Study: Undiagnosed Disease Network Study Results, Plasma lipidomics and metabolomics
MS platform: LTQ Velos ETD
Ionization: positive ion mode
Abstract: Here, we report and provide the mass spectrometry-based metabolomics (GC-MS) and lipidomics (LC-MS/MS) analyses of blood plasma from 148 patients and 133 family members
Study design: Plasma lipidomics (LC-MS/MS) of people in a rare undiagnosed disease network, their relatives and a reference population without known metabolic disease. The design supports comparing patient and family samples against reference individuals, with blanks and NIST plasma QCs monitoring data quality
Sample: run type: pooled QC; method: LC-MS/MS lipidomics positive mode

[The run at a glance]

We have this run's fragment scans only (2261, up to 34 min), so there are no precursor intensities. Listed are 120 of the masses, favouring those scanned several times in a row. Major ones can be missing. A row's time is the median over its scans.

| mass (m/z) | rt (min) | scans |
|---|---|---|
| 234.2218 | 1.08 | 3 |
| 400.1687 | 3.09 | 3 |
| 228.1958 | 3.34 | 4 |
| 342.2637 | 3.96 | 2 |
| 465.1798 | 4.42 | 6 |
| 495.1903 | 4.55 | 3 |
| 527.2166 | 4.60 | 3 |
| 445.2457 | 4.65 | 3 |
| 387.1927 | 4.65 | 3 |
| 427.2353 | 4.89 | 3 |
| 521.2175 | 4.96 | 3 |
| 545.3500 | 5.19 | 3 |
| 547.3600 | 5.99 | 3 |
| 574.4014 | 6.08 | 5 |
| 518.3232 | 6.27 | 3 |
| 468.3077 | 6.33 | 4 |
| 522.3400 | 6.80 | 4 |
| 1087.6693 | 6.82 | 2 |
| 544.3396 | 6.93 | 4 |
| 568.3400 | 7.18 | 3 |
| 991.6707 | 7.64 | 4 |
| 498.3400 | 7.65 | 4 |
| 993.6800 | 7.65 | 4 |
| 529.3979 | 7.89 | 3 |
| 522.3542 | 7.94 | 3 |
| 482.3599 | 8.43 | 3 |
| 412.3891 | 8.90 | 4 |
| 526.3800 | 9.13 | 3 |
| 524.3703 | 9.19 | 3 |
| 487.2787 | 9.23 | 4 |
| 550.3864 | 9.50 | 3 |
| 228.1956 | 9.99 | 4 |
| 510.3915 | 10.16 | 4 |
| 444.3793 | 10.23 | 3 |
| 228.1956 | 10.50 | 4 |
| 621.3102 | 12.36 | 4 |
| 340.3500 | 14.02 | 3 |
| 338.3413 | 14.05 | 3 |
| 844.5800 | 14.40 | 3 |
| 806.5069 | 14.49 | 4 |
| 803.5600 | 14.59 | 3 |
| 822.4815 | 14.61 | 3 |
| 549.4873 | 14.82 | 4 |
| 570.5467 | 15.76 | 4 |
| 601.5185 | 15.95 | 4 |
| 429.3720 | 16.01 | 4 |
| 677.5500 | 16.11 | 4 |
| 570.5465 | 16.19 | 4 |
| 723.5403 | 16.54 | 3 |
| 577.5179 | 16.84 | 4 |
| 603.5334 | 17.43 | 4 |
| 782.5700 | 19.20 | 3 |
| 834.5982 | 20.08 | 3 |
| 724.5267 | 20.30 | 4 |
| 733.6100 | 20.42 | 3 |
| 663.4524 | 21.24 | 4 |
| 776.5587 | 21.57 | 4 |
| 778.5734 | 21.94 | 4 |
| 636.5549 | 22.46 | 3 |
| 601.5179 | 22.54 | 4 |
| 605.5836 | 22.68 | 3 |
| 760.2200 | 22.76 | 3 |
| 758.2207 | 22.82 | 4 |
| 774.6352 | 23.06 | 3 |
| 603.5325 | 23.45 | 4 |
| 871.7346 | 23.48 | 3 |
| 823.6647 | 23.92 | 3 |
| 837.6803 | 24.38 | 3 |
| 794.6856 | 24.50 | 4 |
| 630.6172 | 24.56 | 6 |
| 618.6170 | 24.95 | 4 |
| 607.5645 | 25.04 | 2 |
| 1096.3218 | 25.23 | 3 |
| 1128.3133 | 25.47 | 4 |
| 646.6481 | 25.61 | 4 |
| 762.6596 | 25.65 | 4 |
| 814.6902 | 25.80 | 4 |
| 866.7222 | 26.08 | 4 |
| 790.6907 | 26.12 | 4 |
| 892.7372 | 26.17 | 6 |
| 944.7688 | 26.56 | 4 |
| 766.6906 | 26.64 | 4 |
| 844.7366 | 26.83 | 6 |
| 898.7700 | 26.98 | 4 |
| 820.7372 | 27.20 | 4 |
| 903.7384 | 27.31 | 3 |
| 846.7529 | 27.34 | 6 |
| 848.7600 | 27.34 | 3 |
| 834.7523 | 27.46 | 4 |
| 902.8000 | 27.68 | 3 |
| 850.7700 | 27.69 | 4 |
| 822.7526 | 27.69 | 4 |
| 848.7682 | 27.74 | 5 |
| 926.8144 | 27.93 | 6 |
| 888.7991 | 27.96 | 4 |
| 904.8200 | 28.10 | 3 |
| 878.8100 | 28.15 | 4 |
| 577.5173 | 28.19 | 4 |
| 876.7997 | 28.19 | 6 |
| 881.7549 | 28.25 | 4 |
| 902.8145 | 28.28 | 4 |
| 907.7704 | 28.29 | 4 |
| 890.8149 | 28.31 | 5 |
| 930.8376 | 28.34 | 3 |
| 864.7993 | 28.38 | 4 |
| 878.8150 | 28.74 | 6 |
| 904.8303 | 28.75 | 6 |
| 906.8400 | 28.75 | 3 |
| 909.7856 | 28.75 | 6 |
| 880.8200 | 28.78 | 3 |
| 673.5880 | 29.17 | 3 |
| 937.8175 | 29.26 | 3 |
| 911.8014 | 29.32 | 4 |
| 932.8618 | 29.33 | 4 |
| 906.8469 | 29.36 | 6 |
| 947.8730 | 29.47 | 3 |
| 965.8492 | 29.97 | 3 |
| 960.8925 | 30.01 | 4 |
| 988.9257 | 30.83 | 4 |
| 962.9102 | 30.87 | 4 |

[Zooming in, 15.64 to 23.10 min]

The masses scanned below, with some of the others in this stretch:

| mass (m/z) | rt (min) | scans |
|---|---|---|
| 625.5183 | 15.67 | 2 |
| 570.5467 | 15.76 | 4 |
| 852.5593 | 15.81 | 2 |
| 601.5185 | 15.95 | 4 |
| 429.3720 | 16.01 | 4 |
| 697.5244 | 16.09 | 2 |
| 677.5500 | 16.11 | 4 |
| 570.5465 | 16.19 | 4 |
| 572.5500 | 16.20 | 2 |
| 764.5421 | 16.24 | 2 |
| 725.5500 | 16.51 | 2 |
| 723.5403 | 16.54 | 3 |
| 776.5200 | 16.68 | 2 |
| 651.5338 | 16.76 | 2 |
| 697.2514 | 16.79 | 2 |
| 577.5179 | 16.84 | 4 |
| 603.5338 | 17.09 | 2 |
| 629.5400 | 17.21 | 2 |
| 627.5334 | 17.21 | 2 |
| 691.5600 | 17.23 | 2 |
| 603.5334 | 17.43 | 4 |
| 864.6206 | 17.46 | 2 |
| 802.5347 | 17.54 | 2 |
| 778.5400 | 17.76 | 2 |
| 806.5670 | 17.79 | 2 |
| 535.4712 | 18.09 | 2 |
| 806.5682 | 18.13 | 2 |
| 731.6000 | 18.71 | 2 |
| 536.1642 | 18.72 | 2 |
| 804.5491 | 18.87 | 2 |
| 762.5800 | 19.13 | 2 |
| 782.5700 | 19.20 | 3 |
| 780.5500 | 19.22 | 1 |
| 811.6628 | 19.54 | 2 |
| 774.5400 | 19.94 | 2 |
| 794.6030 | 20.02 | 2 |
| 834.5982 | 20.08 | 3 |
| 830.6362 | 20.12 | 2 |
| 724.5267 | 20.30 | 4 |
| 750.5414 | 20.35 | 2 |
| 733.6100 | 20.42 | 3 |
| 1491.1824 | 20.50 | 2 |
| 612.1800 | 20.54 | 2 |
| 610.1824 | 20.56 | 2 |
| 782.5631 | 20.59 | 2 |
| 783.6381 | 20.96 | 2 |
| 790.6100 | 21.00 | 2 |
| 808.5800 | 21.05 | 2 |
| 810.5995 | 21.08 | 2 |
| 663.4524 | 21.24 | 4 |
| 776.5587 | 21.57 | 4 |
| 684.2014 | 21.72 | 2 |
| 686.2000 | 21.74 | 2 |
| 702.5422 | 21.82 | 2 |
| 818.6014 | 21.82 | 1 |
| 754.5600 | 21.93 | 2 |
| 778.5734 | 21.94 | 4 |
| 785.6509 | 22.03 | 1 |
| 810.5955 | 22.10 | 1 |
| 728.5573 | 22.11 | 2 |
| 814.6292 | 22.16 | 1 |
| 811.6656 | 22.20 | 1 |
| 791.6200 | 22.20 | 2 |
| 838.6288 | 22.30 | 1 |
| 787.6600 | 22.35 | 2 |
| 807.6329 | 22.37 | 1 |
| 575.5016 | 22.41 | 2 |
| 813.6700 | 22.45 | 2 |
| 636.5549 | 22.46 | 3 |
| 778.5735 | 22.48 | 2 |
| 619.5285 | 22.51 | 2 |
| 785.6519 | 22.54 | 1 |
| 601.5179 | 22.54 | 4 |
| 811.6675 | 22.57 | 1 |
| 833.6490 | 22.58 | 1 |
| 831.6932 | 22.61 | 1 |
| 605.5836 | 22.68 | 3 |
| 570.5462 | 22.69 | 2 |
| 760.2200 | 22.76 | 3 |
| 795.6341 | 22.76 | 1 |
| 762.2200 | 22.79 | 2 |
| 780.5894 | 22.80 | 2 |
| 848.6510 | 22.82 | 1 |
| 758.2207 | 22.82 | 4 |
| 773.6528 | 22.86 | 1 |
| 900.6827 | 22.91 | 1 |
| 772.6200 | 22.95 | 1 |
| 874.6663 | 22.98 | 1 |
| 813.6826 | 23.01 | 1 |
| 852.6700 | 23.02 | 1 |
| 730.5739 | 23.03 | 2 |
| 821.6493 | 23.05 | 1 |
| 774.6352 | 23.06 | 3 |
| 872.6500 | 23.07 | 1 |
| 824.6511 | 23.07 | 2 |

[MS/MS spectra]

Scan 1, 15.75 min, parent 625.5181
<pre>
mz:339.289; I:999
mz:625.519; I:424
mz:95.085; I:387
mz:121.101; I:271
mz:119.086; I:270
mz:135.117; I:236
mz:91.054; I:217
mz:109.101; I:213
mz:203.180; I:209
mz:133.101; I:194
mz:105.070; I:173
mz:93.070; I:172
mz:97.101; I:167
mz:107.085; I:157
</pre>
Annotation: Ion formula C41H69O4+; adduct and structure open. (p = 0.98).
Fragment ions:
  91.054 C7H7+
  93.070 C7H9+
  95.085 C7H11+
  97.101 C7H13+
  105.070 C8H9+
  107.085 C8H11+
  109.101 C8H13+
  119.086 C9H11+
  121.101 C9H13+
  133.101 C10H13+
  135.117 C10H15+
  203.180 C15H23+
  339.289 C21H39O3+
  625.519 C41H69O4+ (precursor)

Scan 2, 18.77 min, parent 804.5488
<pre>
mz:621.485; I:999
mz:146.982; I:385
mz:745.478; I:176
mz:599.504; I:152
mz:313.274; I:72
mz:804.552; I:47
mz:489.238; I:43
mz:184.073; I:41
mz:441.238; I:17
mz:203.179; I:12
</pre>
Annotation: Ion formula C44H80NNaO8P+; adduct and structure open. (p = 0.99). Class: Glycerophospholipids.
Fragment ions:
  146.982 C2H5NaO4P+
  313.274 C19H37O3+
  489.238 C25H39NaO6P+
  599.504 C39H67O4+
  745.478 C41H71NaO8P+
  804.552 C44H80NNaO8P+ (precursor)

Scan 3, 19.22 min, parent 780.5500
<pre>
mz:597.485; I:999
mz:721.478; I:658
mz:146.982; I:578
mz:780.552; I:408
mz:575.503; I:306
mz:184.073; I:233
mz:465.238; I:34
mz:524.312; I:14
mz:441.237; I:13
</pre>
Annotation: C42H80NNaO8P+; most likely C42H80NO8P as [M+Na]+. No structure assigned. (p = 0.96). Class: Glycerophospholipids.
Fragment ions:
  146.982 C2H5NaO4P+
  575.503 C37H67O4+
  721.478 C39H71NaO8P+
  780.552 C42H80NNaO8P+ (precursor)

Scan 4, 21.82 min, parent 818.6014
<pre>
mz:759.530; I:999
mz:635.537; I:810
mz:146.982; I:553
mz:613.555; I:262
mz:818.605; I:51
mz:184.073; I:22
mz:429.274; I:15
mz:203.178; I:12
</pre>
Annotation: C46H86NNaO7P+; most likely C46H86NO7P as [M+Na]+. No structure assigned. (p = 0.99). Class: Glycerophospholipids.
Fragment ions:
  146.982 C2H5NaO4P+
  613.555 C41H73O3+
  759.530 C43H77NaO7P+
  818.605 C46H86NNaO7P+ (precursor)

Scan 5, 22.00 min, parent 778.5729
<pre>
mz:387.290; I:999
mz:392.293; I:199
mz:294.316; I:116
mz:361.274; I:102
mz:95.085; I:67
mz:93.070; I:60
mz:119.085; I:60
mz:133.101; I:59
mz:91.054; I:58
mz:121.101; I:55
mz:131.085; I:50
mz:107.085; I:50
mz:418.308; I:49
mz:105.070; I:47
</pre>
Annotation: Ion formula C45H81NO7P+; adduct and structure open. (p = 1.00).
Fragment ions:
  91.054 C7H7+
  93.070 C7H9+
  95.085 C7H11+
  105.070 C8H9+
  107.085 C8H11+
  119.085 C9H11+
  121.101 C9H13+
  131.085 C10H11+
  133.101 C10H13+
  294.316 C20H40N+
  361.274 C23H37O3+
  387.290 C25H39O3+
  392.293 C20H43NO4P+
  418.308 C22H45NO4P+

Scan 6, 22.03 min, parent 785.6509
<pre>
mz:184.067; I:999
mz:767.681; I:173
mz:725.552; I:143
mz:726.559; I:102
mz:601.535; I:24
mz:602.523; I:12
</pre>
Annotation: Tentative composition C45H90N2O6P+. This scan alone may not settle the call.

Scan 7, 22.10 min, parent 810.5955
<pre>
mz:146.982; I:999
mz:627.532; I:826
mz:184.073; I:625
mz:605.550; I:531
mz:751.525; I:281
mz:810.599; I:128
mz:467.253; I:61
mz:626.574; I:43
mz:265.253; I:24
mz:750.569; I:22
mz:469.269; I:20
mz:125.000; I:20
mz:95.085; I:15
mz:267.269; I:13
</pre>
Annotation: Tentative composition C44H86NNaO8P+. This scan alone may not settle the call. (p = 0.86).
Fragment ions:
  146.982 C2H5NaO4P+
  467.253 C23H41NaO6P+
  605.550 C39H73O4+
  751.525 C41H77NaO8P+
  810.599 C44H86NNaO8P+ (precursor)

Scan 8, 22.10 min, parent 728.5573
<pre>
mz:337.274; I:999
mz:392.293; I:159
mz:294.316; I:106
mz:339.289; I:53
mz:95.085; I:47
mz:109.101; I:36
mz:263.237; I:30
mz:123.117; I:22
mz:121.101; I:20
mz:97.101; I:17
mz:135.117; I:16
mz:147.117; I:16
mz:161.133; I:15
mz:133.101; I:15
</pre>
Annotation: Ion formula C41H79NO7P+; adduct and structure open. (p = 1.00). Class: Glycerophospholipids.
Fragment ions:
  95.085 C7H11+
  294.316 C20H40N+
  337.274 C21H37O3+
  339.289 C21H39O3+
  392.293 C20H43NO4P+

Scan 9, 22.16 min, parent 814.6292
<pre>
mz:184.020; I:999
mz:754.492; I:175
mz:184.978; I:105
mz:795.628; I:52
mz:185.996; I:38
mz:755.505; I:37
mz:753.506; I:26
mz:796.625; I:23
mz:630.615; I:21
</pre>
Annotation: Tentative composition C46H89NO8P+. This scan alone may not settle the call.

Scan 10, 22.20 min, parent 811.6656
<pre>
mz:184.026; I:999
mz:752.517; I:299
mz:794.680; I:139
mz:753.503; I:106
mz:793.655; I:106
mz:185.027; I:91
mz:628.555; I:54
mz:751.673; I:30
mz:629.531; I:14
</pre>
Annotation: Tentative composition C47H92N2O6P+. This scan alone may not settle the call.

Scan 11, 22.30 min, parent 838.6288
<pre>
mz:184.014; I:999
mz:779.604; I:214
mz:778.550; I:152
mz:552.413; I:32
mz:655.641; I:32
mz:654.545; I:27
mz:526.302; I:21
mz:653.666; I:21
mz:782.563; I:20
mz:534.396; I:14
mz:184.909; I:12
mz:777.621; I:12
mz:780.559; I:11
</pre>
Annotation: Tentative composition C48H89NO8P+. This scan alone may not settle the call.

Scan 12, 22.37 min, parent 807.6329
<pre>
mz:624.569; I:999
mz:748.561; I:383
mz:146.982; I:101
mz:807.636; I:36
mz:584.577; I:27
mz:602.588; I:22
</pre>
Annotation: Tentatively the lipid SM 40:2;O2 (C45H89N2O6P, [M+Na]+). (p = 0.51).
Fragment ions:
  146.982 C2H5NaO4P+
  748.561 C42H80NNaO6P+
  807.636 C45H89N2NaO6P+ (precursor)

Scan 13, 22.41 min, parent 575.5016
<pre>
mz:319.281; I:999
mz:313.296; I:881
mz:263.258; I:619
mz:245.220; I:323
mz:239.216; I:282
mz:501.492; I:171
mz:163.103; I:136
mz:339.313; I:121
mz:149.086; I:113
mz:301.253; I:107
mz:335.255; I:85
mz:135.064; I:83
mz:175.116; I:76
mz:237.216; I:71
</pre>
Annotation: Ion formula C37H67O4+; adduct and structure open. This scan alone may not settle the call. Much of the strong signal is not assigned to this ion.

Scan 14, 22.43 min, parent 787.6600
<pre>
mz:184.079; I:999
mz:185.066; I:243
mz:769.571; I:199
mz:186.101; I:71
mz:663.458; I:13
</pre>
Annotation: Tentative composition C45H90N2O6P+. What was isolated is the M+2 isotope of that ion.

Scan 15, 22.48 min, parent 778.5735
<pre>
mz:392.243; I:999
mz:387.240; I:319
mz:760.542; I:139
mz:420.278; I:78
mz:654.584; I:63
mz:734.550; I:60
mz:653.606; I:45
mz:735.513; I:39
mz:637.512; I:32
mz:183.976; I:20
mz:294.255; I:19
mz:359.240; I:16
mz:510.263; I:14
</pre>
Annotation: Ion formula C45H81NO7P+; adduct and structure open. This scan alone may not settle the call.

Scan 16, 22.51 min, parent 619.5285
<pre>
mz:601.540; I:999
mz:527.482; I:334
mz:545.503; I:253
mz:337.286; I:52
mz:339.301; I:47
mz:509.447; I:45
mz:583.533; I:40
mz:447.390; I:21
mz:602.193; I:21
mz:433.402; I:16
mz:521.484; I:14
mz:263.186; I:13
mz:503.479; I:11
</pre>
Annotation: Ion formula C39H71O5+; adduct and structure open. This scan alone may not settle the call. Much of the strong signal is not assigned to this ion.

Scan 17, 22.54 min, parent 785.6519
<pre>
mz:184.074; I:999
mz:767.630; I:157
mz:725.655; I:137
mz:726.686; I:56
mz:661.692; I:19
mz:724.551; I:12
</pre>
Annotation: Lipid: SM 40:2;O2 (C45H89N2O6P, [M+H]+).
Fragment ions:
  184.074 C5H15NO4P+

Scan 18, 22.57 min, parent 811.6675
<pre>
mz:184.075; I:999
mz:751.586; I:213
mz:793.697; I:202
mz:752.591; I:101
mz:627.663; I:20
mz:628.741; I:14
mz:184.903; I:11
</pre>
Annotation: Probably SM 42:3;O2, C47H91N2O6P, as [M+H]+. This scan alone may not settle the call. (p = 0.74).
Fragment ions:
  184.075 C12H10NO+
  751.586 C44H82NO6P+•

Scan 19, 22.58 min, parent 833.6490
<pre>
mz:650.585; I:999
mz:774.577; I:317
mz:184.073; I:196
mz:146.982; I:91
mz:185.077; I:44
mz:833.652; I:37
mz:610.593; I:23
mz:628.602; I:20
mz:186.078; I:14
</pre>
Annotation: Elutes with scan 18, and together they fit one molecule, C47H91N2O6P, as [M+H]+ there and [M+Na]+ here. That would make the ion C47H91N2NaO6P+.
Fragment ions:
  146.982 C2H5NaO4P+
  774.577 C44H82NNaO6P+
  833.652 C47H91N2NaO6P+ (precursor)

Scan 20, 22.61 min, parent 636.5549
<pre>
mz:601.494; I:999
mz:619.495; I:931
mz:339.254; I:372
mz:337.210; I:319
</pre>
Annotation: Tentative composition C39H74NO5+. Much of the strong signal is not assigned to this ion.

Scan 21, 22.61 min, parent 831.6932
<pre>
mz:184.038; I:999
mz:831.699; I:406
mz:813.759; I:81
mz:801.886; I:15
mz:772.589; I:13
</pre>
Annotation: Tentative composition C47H96N2O7P+. Another ion of the same compound would help confirm this. (p = 0.69).
Fragment ions:
  184.038 C4H11NO5P+
  831.699 C47H96N2O7P+ (precursor)

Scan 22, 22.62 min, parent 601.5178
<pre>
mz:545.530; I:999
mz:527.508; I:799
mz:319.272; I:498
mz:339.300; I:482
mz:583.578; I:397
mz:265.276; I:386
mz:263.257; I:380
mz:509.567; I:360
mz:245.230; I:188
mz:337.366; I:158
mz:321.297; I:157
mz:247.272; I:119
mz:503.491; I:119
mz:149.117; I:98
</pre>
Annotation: Tentative composition C39H69O4+.

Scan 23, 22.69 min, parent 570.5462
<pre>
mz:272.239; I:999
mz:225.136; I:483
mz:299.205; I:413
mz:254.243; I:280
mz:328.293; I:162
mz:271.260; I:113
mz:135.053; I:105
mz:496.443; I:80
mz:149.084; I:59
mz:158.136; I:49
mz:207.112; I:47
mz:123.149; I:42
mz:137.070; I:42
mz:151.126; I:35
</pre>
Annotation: Tentative composition C35H72NO4+. This scan alone may not settle the call.

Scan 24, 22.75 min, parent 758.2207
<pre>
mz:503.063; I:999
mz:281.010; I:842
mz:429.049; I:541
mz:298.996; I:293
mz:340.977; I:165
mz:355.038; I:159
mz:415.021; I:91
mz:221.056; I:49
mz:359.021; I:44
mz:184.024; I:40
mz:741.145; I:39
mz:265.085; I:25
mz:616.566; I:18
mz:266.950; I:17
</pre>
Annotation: Likely siloxane background ion. This scan alone may not settle the call. (p = 0.93)

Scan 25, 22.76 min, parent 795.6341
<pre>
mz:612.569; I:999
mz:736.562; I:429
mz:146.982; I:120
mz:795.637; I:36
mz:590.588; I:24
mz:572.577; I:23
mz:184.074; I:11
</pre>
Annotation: C44H89N2NaO6P+; most likely C44H89N2O6P as [M+Na]+. No structure assigned. (p = 0.94). Class: Sphingolipids.
Fragment ions:
  146.982 C2H5NaO4P+
  736.562 C41H80NNaO6P+
  795.637 C44H89N2NaO6P+ (precursor)

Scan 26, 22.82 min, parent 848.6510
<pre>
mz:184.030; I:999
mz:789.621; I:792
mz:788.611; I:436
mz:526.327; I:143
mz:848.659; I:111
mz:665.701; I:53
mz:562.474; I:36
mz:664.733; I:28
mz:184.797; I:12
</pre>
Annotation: Ion formula C50H91NO7P+; adduct and structure open. This scan alone may not settle the call.

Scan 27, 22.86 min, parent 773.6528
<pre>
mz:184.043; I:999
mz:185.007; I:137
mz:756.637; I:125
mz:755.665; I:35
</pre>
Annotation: Tentatively the lipid PE-Cer 42:1;O2 (C44H89N2O6P, [M+H]+). This scan alone may not settle the call. (p = 0.70)

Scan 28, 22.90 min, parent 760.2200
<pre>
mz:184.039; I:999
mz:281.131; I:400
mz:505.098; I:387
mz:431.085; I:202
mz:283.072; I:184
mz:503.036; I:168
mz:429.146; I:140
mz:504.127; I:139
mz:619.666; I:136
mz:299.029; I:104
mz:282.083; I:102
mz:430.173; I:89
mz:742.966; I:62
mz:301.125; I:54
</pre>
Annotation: Likely siloxane background ion. This scan alone may not settle the call. (p = 0.93)

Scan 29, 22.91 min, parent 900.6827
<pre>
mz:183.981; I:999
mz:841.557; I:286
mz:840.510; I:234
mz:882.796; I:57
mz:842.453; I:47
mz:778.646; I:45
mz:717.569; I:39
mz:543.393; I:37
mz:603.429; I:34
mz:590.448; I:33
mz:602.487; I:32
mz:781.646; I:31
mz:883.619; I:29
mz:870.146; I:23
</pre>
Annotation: Tentative composition C54H95NO7P+. This scan alone may not settle the call. Much of the strong signal is not assigned to this ion.

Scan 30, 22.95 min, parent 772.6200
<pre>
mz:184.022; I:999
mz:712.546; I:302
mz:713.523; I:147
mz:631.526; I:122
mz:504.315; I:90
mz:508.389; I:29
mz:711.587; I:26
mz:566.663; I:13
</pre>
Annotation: Tentative composition C44H87NO7P+. This scan alone may not settle the call.

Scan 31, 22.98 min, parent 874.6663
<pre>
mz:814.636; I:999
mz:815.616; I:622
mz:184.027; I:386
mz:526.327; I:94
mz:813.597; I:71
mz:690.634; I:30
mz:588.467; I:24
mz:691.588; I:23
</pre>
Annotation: Tentative composition C52H93NO7P+. This scan alone may not settle the call.

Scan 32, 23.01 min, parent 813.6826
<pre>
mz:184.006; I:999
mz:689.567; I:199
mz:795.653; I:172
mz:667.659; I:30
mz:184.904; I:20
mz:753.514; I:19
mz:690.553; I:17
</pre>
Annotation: Ion formula C47H94N2O6P+; adduct and structure open. This scan alone may not settle the call.

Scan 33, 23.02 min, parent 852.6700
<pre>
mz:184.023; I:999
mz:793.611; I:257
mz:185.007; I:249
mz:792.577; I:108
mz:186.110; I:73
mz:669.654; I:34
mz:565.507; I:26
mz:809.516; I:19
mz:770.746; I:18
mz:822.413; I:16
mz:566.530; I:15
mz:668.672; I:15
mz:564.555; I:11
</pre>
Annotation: Tentative composition C50H93NO7P+. What was isolated is the M+2 isotope of that ion.

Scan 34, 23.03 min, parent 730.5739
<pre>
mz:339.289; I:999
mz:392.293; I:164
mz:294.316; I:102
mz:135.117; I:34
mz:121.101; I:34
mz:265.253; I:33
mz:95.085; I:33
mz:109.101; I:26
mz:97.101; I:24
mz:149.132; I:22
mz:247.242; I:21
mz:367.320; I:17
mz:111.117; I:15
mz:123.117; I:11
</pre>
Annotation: Ion formula C41H81NO7P+; adduct and structure open. (p = 1.00). Class: Glycerophospholipids.
Fragment ions:
  294.316 C20H40N+
  339.289 C21H39O3+
  392.293 C20H43NO4P+

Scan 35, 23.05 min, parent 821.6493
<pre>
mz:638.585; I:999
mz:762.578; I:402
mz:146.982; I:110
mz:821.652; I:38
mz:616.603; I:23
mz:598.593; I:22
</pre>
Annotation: C46H91N2NaO6P+; most likely C46H91N2O6P as [M+Na]+. No structure assigned. (p = 0.99). Class: Sphingolipids.
Fragment ions:
  146.982 C2H5NaO4P+
  762.578 C43H82NNaO6P+
  821.652 C46H91N2NaO6P+ (precursor)

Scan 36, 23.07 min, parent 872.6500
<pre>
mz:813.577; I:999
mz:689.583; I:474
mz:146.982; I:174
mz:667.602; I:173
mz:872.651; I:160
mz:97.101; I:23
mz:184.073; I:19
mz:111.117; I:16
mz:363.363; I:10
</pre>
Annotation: C50H92NNaO7P+; most likely C50H92NO7P as [M+Na]+. No structure assigned. (p = 0.97). Class: Glycerophospholipids.
Fragment ions:
  146.982 C2H5NaO4P+
  813.577 C47H83NaO7P+
  872.651 C50H92NNaO7P+ (precursor)

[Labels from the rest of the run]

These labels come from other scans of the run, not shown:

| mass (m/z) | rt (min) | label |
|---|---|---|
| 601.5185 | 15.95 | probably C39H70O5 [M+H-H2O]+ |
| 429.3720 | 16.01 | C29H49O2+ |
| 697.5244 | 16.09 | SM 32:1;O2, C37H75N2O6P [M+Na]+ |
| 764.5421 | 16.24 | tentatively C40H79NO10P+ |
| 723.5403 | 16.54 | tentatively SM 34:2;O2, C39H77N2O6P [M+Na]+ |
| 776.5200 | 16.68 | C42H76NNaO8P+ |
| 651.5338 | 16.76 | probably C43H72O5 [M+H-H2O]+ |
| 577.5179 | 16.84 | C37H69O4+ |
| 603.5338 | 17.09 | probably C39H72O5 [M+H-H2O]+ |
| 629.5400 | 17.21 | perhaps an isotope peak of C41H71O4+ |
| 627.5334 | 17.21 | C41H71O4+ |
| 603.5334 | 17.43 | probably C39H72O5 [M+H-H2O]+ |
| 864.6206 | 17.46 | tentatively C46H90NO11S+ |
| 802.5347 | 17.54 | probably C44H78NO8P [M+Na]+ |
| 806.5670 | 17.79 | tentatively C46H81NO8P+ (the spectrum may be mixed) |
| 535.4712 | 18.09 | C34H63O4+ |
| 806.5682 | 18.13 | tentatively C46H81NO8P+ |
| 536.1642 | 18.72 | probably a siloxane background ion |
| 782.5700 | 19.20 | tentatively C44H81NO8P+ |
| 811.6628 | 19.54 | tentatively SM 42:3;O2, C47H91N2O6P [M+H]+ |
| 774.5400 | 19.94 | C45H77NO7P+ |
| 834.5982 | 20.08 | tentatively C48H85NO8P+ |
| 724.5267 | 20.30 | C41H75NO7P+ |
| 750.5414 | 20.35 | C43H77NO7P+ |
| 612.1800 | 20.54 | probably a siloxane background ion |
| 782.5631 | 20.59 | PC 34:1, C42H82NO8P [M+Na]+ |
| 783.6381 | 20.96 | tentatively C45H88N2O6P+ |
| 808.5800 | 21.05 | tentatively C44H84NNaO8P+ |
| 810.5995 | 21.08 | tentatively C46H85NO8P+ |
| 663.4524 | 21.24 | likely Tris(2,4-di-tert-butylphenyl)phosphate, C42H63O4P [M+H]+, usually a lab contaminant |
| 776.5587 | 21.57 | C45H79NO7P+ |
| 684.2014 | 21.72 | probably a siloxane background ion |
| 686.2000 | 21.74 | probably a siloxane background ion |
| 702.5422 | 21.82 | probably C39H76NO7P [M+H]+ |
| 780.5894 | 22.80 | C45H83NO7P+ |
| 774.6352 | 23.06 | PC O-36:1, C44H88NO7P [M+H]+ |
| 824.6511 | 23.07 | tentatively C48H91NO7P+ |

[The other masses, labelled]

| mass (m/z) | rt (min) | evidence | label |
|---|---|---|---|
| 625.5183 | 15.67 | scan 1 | C41H69O4+ |
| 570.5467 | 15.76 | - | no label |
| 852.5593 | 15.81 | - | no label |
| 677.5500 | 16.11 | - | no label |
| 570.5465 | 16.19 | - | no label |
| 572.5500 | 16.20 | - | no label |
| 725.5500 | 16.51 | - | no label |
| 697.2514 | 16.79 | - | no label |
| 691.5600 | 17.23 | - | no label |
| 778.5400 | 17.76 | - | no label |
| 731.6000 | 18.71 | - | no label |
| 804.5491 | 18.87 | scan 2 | C44H80NNaO8P+ |
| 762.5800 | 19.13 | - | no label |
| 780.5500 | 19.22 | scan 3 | probably C42H80NO8P [M+Na]+ |
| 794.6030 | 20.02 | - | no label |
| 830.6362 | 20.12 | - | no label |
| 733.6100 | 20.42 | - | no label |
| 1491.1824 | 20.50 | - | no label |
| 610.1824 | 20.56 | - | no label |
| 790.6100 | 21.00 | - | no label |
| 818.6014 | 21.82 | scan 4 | probably C46H86NO7P [M+Na]+ |
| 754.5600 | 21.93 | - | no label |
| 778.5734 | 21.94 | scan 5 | C45H81NO7P+ |
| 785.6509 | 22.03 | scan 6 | tentatively C45H90N2O6P+ |
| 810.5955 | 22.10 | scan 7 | tentatively C44H86NNaO8P+ |
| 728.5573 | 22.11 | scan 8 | C41H79NO7P+ |
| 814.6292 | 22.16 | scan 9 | tentatively C46H89NO8P+ |
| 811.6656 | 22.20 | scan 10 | tentatively C47H92N2O6P+ |
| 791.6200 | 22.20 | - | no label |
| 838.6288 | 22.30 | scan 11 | tentatively C48H89NO8P+ |
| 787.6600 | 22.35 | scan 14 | perhaps an isotope peak of C45H90N2O6P+ |
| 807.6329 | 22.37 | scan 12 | tentatively SM 40:2;O2, C45H89N2O6P [M+Na]+ |
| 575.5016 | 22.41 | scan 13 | probably C37H67O4+ (the spectrum may be mixed) |
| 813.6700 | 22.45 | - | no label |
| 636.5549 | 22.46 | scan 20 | tentatively C39H74NO5+ (the spectrum may be mixed) |
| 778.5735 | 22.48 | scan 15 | probably C45H81NO7P+ |
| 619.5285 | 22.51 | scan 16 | probably C39H71O5+ (the spectrum may be mixed) |
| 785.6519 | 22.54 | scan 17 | SM 40:2;O2, C45H89N2O6P [M+H]+ |
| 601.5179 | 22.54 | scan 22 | tentatively C39H69O4+ |
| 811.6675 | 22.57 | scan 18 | likely SM 42:3;O2, C47H91N2O6P [M+H]+ |
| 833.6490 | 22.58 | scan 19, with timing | probably [M+Na]+ of the molecule that gives 811.6675 (likely SM 42:3;O2) |
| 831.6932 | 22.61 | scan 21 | tentatively C47H96N2O7P+ |
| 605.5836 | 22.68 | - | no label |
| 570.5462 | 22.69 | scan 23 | tentatively C35H72NO4+ |
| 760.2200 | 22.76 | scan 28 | probably a siloxane background ion |
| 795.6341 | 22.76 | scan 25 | probably C44H89N2O6P [M+Na]+ |
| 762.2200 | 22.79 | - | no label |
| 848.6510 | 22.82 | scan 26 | probably C50H91NO7P+ |
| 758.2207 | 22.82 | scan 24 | probably a siloxane background ion |
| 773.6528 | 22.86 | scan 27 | tentatively PE-Cer 42:1;O2, C44H89N2O6P [M+H]+ |
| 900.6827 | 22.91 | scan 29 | tentatively C54H95NO7P+ (the spectrum may be mixed) |
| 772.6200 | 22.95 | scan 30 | tentatively C44H87NO7P+ |
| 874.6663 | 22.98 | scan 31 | tentatively C52H93NO7P+ |
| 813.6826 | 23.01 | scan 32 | probably C47H94N2O6P+ |
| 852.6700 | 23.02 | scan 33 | perhaps an isotope peak of C50H93NO7P+ |
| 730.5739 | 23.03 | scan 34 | C41H81NO7P+ |
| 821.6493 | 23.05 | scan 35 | probably C46H91N2O6P [M+Na]+ |
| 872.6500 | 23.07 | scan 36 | probably C50H92NO7P [M+Na]+ |

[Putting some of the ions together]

- At 22.57 min, 2 masses probably come from one molecule, likely SM 42:3;O2 (C47H91N2O6P): 811.6675 [M+H]+ and 833.6490 [M+Na]+.